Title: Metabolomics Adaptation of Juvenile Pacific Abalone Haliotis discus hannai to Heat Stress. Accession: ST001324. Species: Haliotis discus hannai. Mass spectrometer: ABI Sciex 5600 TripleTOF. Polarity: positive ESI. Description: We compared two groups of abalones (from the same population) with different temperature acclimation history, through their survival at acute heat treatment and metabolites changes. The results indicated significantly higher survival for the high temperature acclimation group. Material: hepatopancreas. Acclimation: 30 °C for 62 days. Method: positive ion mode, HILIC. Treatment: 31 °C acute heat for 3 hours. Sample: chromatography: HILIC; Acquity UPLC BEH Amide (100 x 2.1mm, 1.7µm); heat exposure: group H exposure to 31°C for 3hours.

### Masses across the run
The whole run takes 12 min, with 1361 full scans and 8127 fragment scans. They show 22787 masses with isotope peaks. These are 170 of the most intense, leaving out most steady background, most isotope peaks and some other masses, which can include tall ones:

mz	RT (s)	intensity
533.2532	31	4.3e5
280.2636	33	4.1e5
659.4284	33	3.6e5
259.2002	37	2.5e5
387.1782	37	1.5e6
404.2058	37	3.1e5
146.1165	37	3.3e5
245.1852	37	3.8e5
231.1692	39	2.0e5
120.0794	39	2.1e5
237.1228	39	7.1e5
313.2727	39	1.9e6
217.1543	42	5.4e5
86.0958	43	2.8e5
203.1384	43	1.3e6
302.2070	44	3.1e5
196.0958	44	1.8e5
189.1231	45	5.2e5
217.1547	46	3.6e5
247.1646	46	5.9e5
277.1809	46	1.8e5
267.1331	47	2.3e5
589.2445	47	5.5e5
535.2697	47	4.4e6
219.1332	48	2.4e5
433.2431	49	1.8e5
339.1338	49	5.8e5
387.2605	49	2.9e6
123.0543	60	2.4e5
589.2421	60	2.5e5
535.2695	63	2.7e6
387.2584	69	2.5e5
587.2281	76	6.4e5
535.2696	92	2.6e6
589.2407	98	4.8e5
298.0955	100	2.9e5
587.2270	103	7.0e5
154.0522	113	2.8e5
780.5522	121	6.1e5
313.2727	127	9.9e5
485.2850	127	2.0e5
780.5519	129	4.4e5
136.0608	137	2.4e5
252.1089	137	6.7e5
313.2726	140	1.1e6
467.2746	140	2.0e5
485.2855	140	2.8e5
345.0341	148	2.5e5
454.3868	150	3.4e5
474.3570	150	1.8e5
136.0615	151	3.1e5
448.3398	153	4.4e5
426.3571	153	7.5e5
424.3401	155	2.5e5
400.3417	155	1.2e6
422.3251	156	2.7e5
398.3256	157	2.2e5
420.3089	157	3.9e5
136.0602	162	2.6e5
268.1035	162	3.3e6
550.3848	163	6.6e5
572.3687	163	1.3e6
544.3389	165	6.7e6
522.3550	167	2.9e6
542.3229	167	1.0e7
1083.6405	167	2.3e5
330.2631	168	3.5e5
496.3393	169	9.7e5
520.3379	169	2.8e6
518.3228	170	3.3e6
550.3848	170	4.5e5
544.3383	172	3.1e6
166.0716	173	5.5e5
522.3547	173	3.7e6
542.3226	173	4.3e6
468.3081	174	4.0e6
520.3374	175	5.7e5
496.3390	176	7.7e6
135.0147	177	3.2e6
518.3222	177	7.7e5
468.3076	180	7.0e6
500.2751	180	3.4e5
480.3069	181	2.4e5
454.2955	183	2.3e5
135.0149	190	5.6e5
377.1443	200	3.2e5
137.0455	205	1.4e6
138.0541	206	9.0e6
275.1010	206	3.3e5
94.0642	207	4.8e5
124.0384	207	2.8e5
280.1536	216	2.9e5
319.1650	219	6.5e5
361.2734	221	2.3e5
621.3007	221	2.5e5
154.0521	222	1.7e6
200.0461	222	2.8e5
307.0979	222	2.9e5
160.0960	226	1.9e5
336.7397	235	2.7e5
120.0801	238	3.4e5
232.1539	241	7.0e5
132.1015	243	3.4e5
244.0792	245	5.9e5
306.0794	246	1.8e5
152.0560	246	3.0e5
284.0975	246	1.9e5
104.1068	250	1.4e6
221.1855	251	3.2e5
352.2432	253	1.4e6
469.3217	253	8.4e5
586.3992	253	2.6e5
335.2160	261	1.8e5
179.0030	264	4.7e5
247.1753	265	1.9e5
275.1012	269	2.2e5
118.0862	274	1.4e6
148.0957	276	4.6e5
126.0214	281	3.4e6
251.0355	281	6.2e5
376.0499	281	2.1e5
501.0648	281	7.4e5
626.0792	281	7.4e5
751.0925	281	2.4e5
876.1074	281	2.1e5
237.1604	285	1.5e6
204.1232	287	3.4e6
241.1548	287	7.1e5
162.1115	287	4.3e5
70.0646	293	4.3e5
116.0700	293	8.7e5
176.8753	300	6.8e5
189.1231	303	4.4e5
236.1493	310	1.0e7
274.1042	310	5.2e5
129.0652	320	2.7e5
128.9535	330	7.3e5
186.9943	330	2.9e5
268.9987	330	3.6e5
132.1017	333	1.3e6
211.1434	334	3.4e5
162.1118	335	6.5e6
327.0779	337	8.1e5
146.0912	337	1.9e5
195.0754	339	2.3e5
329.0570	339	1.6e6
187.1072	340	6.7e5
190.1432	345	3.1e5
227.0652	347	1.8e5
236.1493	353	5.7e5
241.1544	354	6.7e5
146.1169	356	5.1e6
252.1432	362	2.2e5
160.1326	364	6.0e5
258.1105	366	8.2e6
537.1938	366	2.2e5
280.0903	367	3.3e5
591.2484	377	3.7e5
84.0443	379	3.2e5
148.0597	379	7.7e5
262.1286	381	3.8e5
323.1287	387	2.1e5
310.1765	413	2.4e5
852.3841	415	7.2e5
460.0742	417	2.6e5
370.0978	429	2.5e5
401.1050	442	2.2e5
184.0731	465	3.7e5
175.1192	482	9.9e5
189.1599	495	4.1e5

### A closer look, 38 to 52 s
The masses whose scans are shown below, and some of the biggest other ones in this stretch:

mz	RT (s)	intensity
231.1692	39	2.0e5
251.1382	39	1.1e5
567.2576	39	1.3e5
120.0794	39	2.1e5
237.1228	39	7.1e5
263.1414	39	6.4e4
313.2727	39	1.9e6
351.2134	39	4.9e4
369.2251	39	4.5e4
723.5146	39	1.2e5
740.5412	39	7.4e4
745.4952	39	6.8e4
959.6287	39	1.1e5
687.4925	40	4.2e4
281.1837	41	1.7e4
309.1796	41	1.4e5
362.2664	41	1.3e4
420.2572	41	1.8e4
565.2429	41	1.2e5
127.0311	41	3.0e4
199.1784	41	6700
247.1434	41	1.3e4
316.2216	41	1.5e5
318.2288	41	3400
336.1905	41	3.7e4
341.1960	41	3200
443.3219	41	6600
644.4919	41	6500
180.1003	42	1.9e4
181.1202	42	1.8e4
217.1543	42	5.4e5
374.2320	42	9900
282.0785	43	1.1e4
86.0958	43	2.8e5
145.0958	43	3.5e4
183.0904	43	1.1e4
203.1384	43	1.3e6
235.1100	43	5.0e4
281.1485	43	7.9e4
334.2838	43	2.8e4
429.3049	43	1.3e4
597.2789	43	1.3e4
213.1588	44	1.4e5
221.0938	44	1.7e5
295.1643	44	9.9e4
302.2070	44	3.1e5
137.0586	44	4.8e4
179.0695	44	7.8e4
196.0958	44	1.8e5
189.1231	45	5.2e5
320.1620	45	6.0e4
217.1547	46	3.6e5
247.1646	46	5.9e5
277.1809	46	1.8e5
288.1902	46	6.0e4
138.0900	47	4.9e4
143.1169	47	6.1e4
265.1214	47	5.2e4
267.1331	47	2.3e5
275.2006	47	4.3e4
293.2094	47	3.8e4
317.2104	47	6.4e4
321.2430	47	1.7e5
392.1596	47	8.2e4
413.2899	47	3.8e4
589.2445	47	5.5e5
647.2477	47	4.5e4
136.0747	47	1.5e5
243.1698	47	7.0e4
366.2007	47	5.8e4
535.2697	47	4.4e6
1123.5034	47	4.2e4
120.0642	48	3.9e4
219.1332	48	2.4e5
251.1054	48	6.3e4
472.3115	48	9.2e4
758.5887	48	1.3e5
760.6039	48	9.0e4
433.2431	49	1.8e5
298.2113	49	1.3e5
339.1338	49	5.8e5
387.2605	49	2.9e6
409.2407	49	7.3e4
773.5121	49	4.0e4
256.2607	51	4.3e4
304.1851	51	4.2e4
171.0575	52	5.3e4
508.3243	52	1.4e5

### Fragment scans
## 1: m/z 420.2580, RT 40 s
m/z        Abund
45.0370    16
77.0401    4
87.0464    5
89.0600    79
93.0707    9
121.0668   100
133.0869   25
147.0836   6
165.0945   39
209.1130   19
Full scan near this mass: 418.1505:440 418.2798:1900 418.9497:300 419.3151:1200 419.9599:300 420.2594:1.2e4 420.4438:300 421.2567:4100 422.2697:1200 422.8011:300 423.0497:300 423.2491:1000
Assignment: Likely OCCOCCOCCOCCOCCOCCOCCOc1ccccc1 (C20H34O8, [M+NH4]+). Confidence 0.76. Likely class: Phenol ethers.
Structure candidates for C20H34O8 [M+NH4]+, most likely first:
OCCOCCOCCOCCOCCOCCOCCOc1ccccc1, p=76%
none of these, p=24%
Assigned peaks:
m/z 133.0869 C6H13O3+
m/z 121.0668 C8H9O+
m/z 93.0707 C7H9+
m/z 89.0600 C4H9O2+

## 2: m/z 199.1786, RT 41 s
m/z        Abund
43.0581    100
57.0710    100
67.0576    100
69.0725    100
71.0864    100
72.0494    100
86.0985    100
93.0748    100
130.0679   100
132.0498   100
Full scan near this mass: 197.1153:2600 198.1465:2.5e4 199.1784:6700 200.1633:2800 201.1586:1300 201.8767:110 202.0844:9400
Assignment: Ion formula probably C11H23N2O+. The call may need more than this one scan. Much of the strong signal is not assigned to this ion.

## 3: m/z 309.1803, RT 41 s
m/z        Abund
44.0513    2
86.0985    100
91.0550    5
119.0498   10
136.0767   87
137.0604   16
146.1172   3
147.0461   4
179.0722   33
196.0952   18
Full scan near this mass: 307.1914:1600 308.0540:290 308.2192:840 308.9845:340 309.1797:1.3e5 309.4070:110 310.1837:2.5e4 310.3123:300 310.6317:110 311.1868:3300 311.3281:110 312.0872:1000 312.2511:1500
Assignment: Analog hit: Ile-Tyr | CCC(C)C(N)C(=O)NC(Cc1ccc(O)cc1)C(=O)O | [M+H]+ | delta +14.0157 | +CH2. Ion C16H25N2O4+, neutral C16H24N2O4. Probably one more CH2 (methylated form or homolog); the site is not known. The link is tentative.
Assigned peaks:
m/z 179.0722 C10H11O3+
m/z 147.0461 C9H7O2+
m/z 137.0604 C8H9O2+
m/z 136.0767 C8H10NO+
m/z 119.0498 C8H7O+
m/z 91.0550 C7H7+
m/z 86.0985 C5H12N+

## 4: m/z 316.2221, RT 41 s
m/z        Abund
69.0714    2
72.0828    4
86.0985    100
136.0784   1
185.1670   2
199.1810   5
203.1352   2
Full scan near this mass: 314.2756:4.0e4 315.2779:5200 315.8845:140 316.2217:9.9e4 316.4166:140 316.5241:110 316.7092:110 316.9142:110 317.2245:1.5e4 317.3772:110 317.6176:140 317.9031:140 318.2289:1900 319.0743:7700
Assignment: Ion C15H30N3O4+, likely [M+H]+ of C15H29N3O4; structure open. Confidence 0.94. Likely class: Polypeptides.
Assigned peaks:
m/z 199.1810 C11H23N2O+
m/z 86.0985 C5H12N+

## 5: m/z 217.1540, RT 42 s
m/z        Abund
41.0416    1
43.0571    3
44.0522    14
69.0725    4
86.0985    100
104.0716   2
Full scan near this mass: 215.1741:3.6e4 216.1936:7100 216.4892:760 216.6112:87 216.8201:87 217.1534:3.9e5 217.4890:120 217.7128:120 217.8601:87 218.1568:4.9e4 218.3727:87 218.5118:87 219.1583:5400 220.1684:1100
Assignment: Ion C10H21N2O3+, likely [M+H]+ of C10H20N2O3; structure open. Confidence 0.97. Likely class: Carboxylic acids and derivatives.
Assigned peaks:
m/z 86.0985 C5H12N+

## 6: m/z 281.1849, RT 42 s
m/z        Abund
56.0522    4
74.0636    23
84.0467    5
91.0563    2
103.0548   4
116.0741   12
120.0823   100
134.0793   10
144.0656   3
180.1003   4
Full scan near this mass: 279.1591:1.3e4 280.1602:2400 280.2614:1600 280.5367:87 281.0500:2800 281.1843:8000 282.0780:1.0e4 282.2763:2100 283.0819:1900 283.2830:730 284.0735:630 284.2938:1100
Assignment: Ion C13H26N2NaO3+, likely [M+Na]+ of C13H26N2O3; structure open. This ion alone may not settle the call. Confidence 0.77.
Assigned peaks:
m/z 180.1003 C8H15NNaO2+
m/z 120.0823 C8H10N+
m/z 103.0548 C8H7+

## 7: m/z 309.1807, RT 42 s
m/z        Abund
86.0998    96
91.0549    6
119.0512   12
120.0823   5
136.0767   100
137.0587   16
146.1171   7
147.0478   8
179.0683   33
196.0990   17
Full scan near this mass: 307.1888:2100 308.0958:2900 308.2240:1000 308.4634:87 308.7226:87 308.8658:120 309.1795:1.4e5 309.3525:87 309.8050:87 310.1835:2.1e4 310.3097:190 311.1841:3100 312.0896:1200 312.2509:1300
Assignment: Ion formula probably C16H25N2O4+. The call may need more than this one scan.

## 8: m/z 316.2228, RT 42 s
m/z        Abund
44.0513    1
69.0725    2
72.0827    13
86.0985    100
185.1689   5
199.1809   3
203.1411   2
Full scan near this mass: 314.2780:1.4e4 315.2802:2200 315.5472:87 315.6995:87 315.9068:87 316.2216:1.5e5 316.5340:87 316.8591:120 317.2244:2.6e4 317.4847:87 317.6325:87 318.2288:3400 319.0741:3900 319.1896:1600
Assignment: Ion C15H30N3O4+, likely [M+H]+ of C15H29N3O4; structure open. Confidence 0.94. Likely class: Polypeptides.
Assigned peaks:
m/z 86.0985 C5H12N+
m/z 72.0827 C4H10N+

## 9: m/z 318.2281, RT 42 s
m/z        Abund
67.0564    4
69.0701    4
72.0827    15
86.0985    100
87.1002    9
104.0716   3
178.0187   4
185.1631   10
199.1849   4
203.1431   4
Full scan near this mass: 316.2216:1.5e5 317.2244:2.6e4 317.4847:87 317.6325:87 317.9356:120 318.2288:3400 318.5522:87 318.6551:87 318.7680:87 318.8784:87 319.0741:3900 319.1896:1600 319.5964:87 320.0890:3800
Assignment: Low-mass fragments fit 86.0985 C5H12N+, 72.0827 C4H10N+. Tentative formulas, best first: C16H32NO5+, score 0.18.

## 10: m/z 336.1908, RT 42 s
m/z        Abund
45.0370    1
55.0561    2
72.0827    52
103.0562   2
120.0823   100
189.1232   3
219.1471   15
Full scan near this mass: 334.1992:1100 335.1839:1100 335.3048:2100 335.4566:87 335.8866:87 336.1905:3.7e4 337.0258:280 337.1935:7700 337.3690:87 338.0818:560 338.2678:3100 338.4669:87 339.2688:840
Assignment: Ion C17H26N3O4+, likely [M+H]+ of C17H25N3O4; structure open. Confidence 1.00.
Assigned peaks:
m/z 120.0823 C8H10N+
m/z 72.0827 C4H10N+

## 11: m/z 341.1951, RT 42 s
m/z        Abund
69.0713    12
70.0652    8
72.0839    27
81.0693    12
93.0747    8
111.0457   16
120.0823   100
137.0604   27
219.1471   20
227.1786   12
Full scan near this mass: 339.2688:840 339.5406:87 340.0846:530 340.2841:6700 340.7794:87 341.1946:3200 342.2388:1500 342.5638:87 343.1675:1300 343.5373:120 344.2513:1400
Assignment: Low-mass fragments fit 120.0823 C8H10N+, 70.0652 C4H8N+, 69.0713 C5H9+.

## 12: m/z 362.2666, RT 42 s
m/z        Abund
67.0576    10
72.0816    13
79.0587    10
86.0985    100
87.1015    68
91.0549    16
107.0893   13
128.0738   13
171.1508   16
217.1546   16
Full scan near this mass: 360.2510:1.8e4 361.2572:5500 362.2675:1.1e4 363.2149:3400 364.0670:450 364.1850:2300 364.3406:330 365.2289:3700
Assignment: Ion formula probably C22H36NO3+. Confidence 0.57.
Assigned peaks:
m/z 91.0549 C7H7+
m/z 86.0985 C5H12N+
m/z 72.0816 C4H10N+

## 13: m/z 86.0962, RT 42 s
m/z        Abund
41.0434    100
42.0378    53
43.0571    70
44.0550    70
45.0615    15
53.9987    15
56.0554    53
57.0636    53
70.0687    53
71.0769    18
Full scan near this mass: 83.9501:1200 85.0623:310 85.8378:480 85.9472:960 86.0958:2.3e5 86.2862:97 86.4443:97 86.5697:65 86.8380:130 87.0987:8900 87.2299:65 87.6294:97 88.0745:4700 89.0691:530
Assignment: Ion formula probably C5H12N+. Much of the strong signal is not assigned to this ion.

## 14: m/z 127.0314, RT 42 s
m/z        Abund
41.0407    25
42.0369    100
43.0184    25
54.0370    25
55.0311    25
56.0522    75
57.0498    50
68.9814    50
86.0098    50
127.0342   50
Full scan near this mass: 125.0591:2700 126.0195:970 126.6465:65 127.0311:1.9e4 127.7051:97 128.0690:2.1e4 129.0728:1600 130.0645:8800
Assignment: Unassigned.

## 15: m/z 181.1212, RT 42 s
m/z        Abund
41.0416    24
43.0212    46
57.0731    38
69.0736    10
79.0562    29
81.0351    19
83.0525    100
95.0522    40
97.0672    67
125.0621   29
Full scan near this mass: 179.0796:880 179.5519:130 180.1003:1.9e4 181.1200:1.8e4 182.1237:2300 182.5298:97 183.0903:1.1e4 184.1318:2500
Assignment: Ion formula probably C11H17O2+. The call may need more than this one scan. Much of the strong signal is not assigned to this ion.

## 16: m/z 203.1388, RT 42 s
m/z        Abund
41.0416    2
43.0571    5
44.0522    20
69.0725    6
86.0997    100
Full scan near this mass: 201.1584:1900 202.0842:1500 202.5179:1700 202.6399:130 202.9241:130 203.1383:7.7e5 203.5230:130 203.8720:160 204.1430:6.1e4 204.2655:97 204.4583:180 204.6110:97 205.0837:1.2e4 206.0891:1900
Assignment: Ion formula probably C9H19N2O3+. A better scan would help confirm this. Much of the strong signal is not assigned to this ion.

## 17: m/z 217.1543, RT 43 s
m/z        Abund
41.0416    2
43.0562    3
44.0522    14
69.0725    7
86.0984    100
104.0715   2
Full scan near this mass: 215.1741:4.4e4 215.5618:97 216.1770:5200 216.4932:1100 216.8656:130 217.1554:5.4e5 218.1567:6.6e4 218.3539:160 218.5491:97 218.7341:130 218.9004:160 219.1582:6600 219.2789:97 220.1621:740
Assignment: Ion C10H21N2O3+, likely [M+H]+ of C10H20N2O3; structure open. Confidence 0.97. Likely class: Carboxylic acids and derivatives.
Assigned peaks:
m/z 86.0984 C5H12N+

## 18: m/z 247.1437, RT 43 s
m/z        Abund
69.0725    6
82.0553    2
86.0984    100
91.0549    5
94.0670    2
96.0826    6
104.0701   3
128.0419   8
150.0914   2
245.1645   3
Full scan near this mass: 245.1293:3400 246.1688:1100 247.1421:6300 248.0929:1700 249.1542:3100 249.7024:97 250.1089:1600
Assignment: Ion formula probably C14H19N2O2+. Confidence 0.76.
Assigned peaks:
m/z 96.0826 C6H10N+
m/z 91.0549 C7H7+
m/z 86.0984 C5H12N+

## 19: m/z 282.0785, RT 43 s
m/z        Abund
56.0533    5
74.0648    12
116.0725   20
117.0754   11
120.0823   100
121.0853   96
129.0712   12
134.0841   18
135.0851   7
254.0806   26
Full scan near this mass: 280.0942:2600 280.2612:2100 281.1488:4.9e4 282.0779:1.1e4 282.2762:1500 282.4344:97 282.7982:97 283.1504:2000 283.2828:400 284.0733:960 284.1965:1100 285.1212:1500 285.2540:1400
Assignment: Ion formula probably C13H16NO4S+.

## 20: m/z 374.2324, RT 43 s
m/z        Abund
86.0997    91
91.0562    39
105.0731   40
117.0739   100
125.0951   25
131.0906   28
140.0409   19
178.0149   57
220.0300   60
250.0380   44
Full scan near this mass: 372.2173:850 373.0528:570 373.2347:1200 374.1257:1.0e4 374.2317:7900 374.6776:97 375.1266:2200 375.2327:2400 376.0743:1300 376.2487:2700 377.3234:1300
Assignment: Unassigned. The spectrum may be mixed.

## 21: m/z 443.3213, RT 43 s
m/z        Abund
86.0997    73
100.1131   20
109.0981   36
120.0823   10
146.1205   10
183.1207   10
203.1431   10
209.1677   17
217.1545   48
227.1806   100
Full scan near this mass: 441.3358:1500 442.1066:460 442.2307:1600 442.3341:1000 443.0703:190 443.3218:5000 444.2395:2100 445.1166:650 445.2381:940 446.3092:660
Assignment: Ion formula probably C22H43N4O5+. The call may need more than this one scan. Confidence 0.72.
Assigned peaks:
m/z 227.1806 C17H23+
m/z 217.1545 C10H21N2O3+
m/z 209.1677 C12H21N2O+
m/z 120.0823 C8H10N+
m/z 100.1131 C6H14N+

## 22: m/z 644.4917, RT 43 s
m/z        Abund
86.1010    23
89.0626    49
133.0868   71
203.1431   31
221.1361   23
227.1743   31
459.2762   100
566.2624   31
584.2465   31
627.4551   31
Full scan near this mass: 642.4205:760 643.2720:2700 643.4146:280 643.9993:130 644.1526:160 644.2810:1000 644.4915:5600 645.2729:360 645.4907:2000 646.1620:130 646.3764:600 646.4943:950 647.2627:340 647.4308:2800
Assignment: Ion C32H70NO11+, likely [M+NH4]+ of C32H66O11; structure open.

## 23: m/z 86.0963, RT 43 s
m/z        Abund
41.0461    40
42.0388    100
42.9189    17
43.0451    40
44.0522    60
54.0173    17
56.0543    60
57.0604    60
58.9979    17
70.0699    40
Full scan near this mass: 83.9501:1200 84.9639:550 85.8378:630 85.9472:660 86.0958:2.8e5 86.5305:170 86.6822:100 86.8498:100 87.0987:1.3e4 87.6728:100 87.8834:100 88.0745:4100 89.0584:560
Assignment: Ion formula probably C5H12N+. Much of the strong signal is not assigned to this ion.

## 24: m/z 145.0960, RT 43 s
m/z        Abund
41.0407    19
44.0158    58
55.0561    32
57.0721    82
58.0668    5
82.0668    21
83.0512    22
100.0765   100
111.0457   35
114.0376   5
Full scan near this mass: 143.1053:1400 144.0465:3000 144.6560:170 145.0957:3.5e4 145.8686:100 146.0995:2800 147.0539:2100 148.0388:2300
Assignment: Tentatively Adipamide, NC(=O)CCCCC(N)=O or a related isomer (C6H12N2O2, [M+H]+). Much of the strong signal is not assigned to this ion.

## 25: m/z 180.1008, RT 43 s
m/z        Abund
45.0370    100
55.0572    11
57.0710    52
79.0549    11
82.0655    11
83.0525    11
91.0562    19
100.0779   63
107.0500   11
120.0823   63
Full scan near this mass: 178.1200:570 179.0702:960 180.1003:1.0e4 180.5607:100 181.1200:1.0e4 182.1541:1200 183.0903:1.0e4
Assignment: Ion C10H14NO2+, likely [M+H]+ of C10H13NO2; structure open. Confidence 0.81.
Assigned peaks:
m/z 120.0823 C8H10N+ (C2H4O2 lost)
m/z 107.0500 C7H7O+ (C3H7NO lost)
m/z 100.0779 C5H10NO+ (C5H4O lost)
m/z 91.0562 C7H7+ (C3H7NO2 lost)
m/z 82.0655 C5H8N+ (C5H6O2 lost)
m/z 79.0549 C6H7+
m/z 57.0710 C4H9+

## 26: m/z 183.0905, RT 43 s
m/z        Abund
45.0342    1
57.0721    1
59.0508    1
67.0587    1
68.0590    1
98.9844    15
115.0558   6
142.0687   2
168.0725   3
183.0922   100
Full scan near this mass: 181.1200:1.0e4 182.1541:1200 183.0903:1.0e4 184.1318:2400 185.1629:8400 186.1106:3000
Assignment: Ion formula probably C12H11N2+. The call may need more than this one scan.

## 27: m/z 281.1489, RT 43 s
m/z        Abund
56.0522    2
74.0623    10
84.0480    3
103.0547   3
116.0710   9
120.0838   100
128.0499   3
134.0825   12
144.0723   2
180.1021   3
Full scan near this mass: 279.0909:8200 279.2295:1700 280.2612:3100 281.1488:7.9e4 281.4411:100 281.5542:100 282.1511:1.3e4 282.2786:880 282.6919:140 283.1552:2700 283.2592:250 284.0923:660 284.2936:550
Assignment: Ion formula probably C14H21N2O4+. The call may need more than this one scan. Much of the strong signal is not assigned to this ion.

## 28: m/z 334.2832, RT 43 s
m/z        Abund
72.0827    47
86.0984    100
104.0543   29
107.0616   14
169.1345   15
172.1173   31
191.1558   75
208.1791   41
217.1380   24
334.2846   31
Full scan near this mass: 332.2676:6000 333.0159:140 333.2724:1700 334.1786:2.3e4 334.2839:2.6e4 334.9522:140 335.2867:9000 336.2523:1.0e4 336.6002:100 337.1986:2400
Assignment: Tentative formulas, best first: C20H36N3O+, score 0.81. The first would be C20H35N3O as [M+H]+. Under C20H36N3O+: fragments: 191.1558 C12H19N2+, 169.1345 C9H17N2O+, 107.0616 C6H7N2+, 86.0984 C5H12N+, 72.0827 C4H10N+.

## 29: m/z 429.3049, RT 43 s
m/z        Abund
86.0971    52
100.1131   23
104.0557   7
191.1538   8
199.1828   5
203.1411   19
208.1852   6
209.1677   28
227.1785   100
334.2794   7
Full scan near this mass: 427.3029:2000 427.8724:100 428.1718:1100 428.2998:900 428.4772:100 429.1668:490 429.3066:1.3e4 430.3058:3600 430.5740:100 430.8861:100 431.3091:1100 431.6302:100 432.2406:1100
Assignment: Low-mass fragments fit 100.1131 C6H14N+, 86.0971 C5H12N+.

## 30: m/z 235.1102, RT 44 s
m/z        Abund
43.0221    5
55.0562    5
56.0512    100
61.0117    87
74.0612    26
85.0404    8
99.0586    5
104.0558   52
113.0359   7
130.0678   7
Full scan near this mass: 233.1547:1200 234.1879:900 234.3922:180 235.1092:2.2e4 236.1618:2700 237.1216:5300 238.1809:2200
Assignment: Ion C9H19N2O3S+, likely [M+H]+ of C9H18N2O3S; structure open. Confidence 0.83. Likely class: Carboxylic acids and derivatives.
Assigned peaks:
m/z 113.0359 C4H5N2O2+
m/z 85.0404 C3H5N2O+
m/z 74.0612 C3H8NO+
m/z 61.0117 C2H5S+
m/z 56.0512 C3H6N+
m/z 55.0562 C4H7+

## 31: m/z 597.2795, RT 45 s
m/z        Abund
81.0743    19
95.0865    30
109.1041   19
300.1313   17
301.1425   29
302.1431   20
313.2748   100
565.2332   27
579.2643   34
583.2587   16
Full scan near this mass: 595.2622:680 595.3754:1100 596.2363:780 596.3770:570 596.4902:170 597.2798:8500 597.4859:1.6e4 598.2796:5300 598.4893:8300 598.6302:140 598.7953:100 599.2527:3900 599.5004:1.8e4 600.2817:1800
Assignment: Low-mass fragments fit 95.0865 C7H11+. The spectrum may be mixed.

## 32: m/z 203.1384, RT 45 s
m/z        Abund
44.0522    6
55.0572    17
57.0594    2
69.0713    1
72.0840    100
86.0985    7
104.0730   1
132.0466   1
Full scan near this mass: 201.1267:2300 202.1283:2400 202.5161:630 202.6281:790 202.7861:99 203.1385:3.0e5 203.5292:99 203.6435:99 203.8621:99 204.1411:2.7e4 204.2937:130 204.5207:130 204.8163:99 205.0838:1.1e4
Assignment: Ion formula probably C9H19N2O3+. A better scan would help confirm this. Much of the strong signal is not assigned to this ion.

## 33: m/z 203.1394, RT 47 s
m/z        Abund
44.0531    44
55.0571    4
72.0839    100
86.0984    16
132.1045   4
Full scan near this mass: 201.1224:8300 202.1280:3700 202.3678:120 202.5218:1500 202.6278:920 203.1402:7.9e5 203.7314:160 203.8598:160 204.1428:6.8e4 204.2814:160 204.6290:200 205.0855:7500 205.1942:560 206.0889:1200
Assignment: Ion formula probably C9H19N2O3+. Much of the strong signal is not assigned to this ion.

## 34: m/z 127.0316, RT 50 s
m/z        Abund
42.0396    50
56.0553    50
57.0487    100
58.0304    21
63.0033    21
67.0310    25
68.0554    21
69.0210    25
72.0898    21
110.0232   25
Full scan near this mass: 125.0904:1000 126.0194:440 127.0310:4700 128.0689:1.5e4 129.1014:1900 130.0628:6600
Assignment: No confident match or formula.

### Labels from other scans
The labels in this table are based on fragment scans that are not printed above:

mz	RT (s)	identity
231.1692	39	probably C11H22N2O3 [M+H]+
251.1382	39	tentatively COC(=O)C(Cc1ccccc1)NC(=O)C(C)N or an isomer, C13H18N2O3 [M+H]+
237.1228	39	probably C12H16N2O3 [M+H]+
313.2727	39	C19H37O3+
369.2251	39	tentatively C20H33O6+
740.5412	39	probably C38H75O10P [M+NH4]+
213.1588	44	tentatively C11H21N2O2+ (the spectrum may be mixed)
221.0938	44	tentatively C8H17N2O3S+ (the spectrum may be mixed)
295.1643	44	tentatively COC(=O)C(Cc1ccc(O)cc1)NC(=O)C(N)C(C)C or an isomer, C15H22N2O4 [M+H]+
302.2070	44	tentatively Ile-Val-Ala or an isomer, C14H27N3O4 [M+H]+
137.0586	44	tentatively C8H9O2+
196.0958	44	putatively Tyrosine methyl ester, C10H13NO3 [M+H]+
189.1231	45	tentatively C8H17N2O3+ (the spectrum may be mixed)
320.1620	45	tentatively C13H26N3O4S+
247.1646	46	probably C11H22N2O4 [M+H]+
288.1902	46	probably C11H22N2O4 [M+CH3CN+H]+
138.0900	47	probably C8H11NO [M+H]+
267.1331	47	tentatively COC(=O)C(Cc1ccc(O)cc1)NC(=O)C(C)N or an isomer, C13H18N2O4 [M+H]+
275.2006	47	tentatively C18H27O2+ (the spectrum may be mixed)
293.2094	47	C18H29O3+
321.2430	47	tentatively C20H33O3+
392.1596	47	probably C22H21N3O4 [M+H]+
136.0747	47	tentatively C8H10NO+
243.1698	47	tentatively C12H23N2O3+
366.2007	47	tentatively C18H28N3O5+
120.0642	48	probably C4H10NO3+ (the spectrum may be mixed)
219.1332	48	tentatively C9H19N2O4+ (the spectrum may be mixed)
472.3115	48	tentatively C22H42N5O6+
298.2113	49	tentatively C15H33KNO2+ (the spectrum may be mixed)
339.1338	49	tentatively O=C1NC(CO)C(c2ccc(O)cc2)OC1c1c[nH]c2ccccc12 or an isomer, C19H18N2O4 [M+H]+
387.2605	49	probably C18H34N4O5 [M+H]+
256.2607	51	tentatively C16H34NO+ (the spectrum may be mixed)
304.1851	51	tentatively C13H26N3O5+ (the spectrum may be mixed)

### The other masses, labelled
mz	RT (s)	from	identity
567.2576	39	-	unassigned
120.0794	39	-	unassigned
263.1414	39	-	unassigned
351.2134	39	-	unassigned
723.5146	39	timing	probably [M+H]+ of the molecule that gives 740.5412 (C38H75O10P)
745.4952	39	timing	probably [M+Na]+ of the molecule that gives 740.5412 (C38H75O10P)
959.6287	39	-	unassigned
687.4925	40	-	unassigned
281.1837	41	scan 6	probably C13H26N2O3 [M+Na]+
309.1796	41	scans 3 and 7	probably C16H24N2O4 [M+H]+
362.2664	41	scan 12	tentatively C22H36NO3+
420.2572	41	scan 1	likely OCCOCCOCCOCCOCCOCCOCCOc1ccccc1, C20H34O8 [M+NH4]+, usually a lab contaminant
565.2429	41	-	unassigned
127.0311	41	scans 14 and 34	unassigned
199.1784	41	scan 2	tentatively C11H23N2O+ (the spectrum may be mixed)
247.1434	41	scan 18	tentatively C14H19N2O2+
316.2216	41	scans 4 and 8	probably C15H29N3O4 [M+H]+
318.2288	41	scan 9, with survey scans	probably an isotope peak of 316.2216
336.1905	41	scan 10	probably C17H25N3O4 [M+H]+
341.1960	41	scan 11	unassigned
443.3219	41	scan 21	tentatively C22H43N4O5+
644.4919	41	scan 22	probably C32H66O11 [M+NH4]+
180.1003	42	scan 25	probably C10H13NO2 [M+H]+
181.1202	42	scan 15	tentatively C11H17O2+ (the spectrum may be mixed)
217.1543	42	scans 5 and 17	probably C10H20N2O3 [M+H]+
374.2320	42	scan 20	unassigned
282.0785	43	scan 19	tentatively C13H16NO4S+
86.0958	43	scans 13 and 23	tentatively C5H12N+ (the spectrum may be mixed)
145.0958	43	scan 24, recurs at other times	tentatively Adipamide or an isomer, C6H12N2O2 [M+H]+ (the spectrum may be mixed) (perhaps background, or a peak's tail)
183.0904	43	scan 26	tentatively C12H11N2+
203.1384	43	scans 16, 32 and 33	tentatively C9H19N2O3+ (the spectrum may be mixed)
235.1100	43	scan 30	probably C9H18N2O3S [M+H]+
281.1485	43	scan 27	tentatively C14H21N2O4+ (the spectrum may be mixed)
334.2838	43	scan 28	unassigned
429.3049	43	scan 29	unassigned
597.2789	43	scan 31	unassigned
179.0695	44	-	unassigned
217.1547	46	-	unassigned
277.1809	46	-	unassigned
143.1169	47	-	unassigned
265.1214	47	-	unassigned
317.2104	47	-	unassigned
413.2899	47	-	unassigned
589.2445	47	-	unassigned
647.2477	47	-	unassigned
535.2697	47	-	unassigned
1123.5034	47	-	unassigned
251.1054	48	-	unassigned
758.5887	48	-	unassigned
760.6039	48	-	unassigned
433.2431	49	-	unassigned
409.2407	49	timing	probably [M+Na]+ of the molecule that gives 387.2605 (C18H34N4O5)
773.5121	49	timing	probably [2M+H]+ of the molecule that gives 387.2605 (C18H34N4O5)
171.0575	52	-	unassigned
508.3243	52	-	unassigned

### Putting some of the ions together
- At 39 s, 3 masses probably come from one molecule, C38H75O10P: 740.5412 [M+NH4]+, 723.5146 [M+H]+ and 745.4952 [M+Na]+.
- At 49 s, 3 masses probably come from one molecule, C18H34N4O5: 387.2605 [M+H]+, 409.2407 [M+Na]+ and 773.5121 [2M+H]+.